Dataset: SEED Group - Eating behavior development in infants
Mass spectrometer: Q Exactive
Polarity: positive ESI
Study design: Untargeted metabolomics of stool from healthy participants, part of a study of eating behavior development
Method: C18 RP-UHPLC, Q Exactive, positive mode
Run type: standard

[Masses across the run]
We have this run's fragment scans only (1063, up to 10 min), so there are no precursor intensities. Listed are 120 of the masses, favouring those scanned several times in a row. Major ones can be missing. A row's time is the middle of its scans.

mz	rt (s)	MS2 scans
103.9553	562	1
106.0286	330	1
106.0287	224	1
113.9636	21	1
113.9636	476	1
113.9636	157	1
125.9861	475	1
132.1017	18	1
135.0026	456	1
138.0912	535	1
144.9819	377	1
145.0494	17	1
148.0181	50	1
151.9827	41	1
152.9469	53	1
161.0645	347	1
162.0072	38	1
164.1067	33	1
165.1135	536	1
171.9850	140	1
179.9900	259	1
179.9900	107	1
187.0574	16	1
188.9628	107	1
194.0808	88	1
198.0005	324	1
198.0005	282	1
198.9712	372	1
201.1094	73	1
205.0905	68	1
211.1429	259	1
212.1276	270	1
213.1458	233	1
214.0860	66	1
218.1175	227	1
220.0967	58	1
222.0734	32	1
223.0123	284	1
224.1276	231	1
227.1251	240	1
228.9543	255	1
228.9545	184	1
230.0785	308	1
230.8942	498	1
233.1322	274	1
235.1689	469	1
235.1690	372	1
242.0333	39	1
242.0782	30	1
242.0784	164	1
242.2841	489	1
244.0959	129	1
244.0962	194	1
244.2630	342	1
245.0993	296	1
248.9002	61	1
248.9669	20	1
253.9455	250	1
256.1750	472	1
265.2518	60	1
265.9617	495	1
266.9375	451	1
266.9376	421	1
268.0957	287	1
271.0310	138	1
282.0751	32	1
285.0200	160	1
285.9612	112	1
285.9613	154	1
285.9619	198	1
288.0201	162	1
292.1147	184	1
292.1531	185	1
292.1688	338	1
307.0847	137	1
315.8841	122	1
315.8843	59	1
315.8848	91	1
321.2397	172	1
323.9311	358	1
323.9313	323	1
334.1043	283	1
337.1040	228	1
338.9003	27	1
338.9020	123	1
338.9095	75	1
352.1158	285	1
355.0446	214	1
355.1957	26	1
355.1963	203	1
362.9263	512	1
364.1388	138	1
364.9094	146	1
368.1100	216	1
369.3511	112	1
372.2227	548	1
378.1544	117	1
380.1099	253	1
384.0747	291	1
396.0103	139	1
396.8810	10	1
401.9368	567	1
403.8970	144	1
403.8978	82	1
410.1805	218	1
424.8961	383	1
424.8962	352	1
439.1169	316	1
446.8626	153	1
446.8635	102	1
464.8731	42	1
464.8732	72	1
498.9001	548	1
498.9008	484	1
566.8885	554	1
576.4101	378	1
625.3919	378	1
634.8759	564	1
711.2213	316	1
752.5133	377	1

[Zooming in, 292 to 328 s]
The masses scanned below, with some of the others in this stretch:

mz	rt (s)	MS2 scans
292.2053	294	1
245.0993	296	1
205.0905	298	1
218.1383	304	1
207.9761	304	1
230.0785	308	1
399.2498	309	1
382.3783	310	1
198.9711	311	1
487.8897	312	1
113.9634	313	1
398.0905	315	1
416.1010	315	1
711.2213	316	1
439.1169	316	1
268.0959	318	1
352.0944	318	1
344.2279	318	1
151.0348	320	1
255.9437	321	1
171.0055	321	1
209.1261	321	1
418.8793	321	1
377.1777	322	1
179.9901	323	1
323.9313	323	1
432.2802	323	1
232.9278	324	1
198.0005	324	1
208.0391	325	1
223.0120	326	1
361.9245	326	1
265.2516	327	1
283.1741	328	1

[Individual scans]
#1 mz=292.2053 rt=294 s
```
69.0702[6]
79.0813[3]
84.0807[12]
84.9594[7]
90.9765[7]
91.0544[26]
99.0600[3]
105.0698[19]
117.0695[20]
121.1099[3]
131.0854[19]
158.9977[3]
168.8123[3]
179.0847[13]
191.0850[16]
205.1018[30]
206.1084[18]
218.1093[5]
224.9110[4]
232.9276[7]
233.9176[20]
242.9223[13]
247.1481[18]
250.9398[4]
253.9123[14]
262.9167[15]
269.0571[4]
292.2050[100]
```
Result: Fragments: 247.1481 C19H19+, 205.1018 C16H13+, 131.0854 C10H11+, 117.0695 C9H9+, 105.0698 C8H9+, 91.0544 C7H7+. Likely formula C21H25N ([M+H]+, ion C21H26N+). Confidence 0.96.
Chance of each structure for C21H25N [M+H]+:
0.20 Melitracen, CN(C)CCC=C1c2ccccc2C(C)(C)c2ccccc21
0.05 CN(C)CCC=C1C=CC2=C(CCC=C2)Cc2ccccc21
0.75 other

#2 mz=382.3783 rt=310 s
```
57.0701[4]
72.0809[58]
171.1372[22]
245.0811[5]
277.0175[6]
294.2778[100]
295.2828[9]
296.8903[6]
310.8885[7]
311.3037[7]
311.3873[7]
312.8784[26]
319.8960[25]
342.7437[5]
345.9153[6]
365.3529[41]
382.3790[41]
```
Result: Fragment formulas: 294.2778 C19H36NO+, 72.0809 C4H10N+. Likely formula C23H47N3O ([M+H]+, ion C23H48N3O+). Confidence 0.97.

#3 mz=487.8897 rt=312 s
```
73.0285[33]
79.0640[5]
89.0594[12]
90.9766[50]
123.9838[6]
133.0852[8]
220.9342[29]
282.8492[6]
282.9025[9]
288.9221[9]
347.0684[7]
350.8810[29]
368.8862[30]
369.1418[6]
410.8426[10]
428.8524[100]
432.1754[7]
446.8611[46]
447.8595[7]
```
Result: Reads as inorganic or metal-containing ion. Confidence 0.80.

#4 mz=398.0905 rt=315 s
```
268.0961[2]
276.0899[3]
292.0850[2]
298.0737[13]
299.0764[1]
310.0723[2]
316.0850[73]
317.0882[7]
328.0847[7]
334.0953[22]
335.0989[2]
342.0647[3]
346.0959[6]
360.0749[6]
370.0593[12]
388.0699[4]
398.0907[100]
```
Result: Mass differences fit C2H4 to 370.0593. Formula candidates: C17H20NO8S+ 0.57. If C17H20NO8S+: assigned ions: 370.0593 C15H16NO8S+, 328.0847 C14H18NO6S+, 316.0850 C13H18NO6S+, 298.0737 C13H16NO5S+. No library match.

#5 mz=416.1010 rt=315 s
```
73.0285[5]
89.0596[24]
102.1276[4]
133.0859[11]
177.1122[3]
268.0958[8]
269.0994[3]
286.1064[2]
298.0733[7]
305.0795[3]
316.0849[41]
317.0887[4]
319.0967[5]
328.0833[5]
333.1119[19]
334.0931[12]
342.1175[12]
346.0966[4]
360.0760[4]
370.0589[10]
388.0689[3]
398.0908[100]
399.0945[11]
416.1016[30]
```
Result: Mass differences fit H2O to 398.0908. Low-mass fragments fit 133.0859 C6H13O3+, 89.0596 C4H9O2+, 73.0285 C3H5O2+. No formula scored well. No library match.

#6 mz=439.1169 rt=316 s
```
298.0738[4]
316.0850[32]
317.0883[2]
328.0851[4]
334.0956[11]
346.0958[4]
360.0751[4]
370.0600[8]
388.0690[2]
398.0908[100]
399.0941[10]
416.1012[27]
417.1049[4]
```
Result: Formula candidates: C19H23N2O8S+ 0.13. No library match.

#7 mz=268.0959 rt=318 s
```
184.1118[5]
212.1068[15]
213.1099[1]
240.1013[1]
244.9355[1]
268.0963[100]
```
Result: Assigned ions: 240.1013 C15H14NO2+, 212.1068 C14H14NO+, 184.1118 C13H14N+. Ion formula C16H14NO3+; adduct and structure open. Confidence 0.98. Likely class: Coumarins and derivatives.

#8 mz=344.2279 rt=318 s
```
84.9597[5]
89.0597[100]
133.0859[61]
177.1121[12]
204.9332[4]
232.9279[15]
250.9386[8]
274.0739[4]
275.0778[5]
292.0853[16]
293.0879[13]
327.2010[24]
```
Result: Mass differences fit NH3 to 327.2010. Ion formula probably C14H34NO8+. Another ion of the same compound would help confirm this. Confidence 0.78.

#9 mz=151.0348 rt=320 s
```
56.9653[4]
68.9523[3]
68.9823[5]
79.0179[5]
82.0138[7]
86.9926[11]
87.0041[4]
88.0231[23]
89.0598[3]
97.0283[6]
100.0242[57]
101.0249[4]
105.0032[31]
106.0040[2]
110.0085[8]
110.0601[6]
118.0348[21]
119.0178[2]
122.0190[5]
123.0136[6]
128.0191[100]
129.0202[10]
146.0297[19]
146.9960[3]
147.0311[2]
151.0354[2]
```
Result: Likely magnesium adduct ion: MgC5H7N2O2+. Confidence 0.79.

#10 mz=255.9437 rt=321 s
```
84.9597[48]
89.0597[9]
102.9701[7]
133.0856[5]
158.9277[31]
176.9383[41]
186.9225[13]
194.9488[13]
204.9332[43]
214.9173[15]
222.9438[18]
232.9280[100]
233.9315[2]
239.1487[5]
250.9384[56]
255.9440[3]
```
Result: Reads as inorganic or metal-containing ion. Confidence 0.80.

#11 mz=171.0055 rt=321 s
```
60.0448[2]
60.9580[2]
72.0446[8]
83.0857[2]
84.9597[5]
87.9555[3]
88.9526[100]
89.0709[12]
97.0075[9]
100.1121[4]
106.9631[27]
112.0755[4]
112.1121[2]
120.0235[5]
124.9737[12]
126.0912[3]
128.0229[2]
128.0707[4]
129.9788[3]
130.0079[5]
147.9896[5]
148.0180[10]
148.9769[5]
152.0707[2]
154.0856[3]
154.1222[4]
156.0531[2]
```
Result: No formula scored well. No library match.

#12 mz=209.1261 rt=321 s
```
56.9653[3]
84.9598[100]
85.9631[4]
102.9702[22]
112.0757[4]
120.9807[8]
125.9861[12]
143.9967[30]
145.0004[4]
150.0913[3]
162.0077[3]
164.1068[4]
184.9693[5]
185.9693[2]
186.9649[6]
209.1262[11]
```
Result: Ion formula probably C9H18N2NaO2+. Another ion of the same compound would help confirm this. Much of the strong signal is not assigned to this ion.

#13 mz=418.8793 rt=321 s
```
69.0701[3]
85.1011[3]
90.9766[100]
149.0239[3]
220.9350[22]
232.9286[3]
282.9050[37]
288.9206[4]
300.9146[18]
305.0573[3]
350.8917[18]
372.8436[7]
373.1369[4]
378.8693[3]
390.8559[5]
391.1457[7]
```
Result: Reads as inorganic or metal-containing ion. Confidence 0.80.

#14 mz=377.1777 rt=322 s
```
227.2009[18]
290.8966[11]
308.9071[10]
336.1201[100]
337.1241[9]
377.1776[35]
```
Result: Ion formula probably C15H30NaO9+. Another ion of the same compound would help confirm this. Much of the strong signal is not assigned to this ion.

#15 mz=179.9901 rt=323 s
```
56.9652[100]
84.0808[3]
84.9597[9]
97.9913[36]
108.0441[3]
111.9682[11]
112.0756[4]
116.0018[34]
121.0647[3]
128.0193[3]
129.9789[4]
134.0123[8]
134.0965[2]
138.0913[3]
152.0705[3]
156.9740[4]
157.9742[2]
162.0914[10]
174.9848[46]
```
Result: Likely calcium adduct ion: CaC5H6N3S+. Confidence 0.62.

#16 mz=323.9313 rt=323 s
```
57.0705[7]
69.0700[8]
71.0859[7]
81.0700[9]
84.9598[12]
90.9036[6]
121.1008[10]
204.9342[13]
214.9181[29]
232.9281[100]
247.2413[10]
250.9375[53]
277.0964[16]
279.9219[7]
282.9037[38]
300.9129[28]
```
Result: Reads as inorganic or metal-containing ion. Confidence 0.80.

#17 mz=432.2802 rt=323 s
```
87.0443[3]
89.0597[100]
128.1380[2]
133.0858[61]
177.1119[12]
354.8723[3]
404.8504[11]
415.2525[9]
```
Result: Assigned product ions: 133.0858 C6H13O3+, 89.0597 C4H9O2+. Likely Nonaethylene glycol, OCCOCCOCCOCCOCCOCCOCCOCCOCCO (C18H38O10, [M+NH4]+). Confidence 0.87. Likely class: Organooxygen compounds.
Chance of each structure for C18H38O10 [M+NH4]+:
0.87 Nonaethylene glycol, OCCOCCOCCOCCOCCOCCOCCOCCOCCO
0.13 other

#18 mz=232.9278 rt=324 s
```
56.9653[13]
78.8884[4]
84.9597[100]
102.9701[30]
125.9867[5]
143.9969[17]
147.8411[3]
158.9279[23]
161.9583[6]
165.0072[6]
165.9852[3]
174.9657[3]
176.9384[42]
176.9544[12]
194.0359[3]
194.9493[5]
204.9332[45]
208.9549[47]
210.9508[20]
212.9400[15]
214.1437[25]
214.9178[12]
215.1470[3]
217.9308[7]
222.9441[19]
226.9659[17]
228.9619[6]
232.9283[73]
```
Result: Reads as inorganic or metal-containing ion. Confidence 0.80.

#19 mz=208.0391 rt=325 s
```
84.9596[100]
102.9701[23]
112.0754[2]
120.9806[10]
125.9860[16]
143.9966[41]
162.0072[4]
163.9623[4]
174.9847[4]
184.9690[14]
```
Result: Reads as inorganic or metal-containing ion. Confidence 0.80.

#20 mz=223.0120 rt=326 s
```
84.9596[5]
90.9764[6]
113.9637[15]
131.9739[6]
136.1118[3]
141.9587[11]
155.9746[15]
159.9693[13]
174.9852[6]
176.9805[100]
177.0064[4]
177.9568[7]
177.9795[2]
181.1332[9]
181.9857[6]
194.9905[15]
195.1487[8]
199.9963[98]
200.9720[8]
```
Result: Reads as inorganic or metal-containing ion. Confidence 0.80.

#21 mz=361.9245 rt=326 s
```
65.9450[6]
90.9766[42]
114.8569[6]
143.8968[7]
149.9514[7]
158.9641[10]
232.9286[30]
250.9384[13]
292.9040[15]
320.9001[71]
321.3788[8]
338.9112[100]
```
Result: Reads as inorganic or metal-containing ion. Confidence 0.80.

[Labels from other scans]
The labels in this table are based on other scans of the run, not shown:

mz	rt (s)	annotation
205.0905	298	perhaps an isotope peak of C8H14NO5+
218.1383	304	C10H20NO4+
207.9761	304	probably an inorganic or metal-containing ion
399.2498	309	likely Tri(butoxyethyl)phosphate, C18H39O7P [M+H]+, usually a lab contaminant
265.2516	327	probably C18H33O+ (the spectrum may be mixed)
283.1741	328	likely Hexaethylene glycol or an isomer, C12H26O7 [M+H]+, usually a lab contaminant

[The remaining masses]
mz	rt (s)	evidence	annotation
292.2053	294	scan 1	probably C21H25N [M+H]+
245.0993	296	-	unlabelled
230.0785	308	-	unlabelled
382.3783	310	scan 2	probably C23H47N3O [M+H]+
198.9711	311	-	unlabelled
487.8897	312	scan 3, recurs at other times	probably an inorganic or metal-containing ion (perhaps background, or a peak's tail)
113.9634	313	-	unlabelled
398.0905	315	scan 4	unlabelled
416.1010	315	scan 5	unlabelled
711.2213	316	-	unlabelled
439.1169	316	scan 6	unlabelled
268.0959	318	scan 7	C16H14NO3+
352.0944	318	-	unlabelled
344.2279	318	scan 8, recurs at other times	tentatively C14H34NO8+ (perhaps background, or a peak's tail)
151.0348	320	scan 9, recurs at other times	probably a magnesium adduct ion (perhaps background, or a peak's tail)
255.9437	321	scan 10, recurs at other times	probably an inorganic or metal-containing ion (perhaps background, or a peak's tail)
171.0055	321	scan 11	unlabelled
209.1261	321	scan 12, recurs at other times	tentatively C9H18N2NaO2+ (the spectrum may be mixed) (perhaps background, or a peak's tail)
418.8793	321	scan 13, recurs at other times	probably an inorganic or metal-containing ion (perhaps background, or a peak's tail)
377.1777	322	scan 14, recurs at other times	tentatively C15H30NaO9+ (the spectrum may be mixed) (perhaps background, or a peak's tail)
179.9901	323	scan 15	probably a calcium adduct ion
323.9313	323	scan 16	probably an inorganic or metal-containing ion
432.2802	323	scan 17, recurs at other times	likely Nonaethylene glycol, C18H38O10 [M+NH4]+, usually a lab contaminant (perhaps background, or a peak's tail)
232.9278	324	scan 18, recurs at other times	probably an inorganic or metal-containing ion (perhaps background, or a peak's tail)
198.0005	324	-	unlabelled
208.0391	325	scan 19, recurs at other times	probably an inorganic or metal-containing ion (perhaps background, or a peak's tail)
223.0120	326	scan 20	probably an inorganic or metal-containing ion
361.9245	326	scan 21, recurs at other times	probably an inorganic or metal-containing ion (perhaps background, or a peak's tail)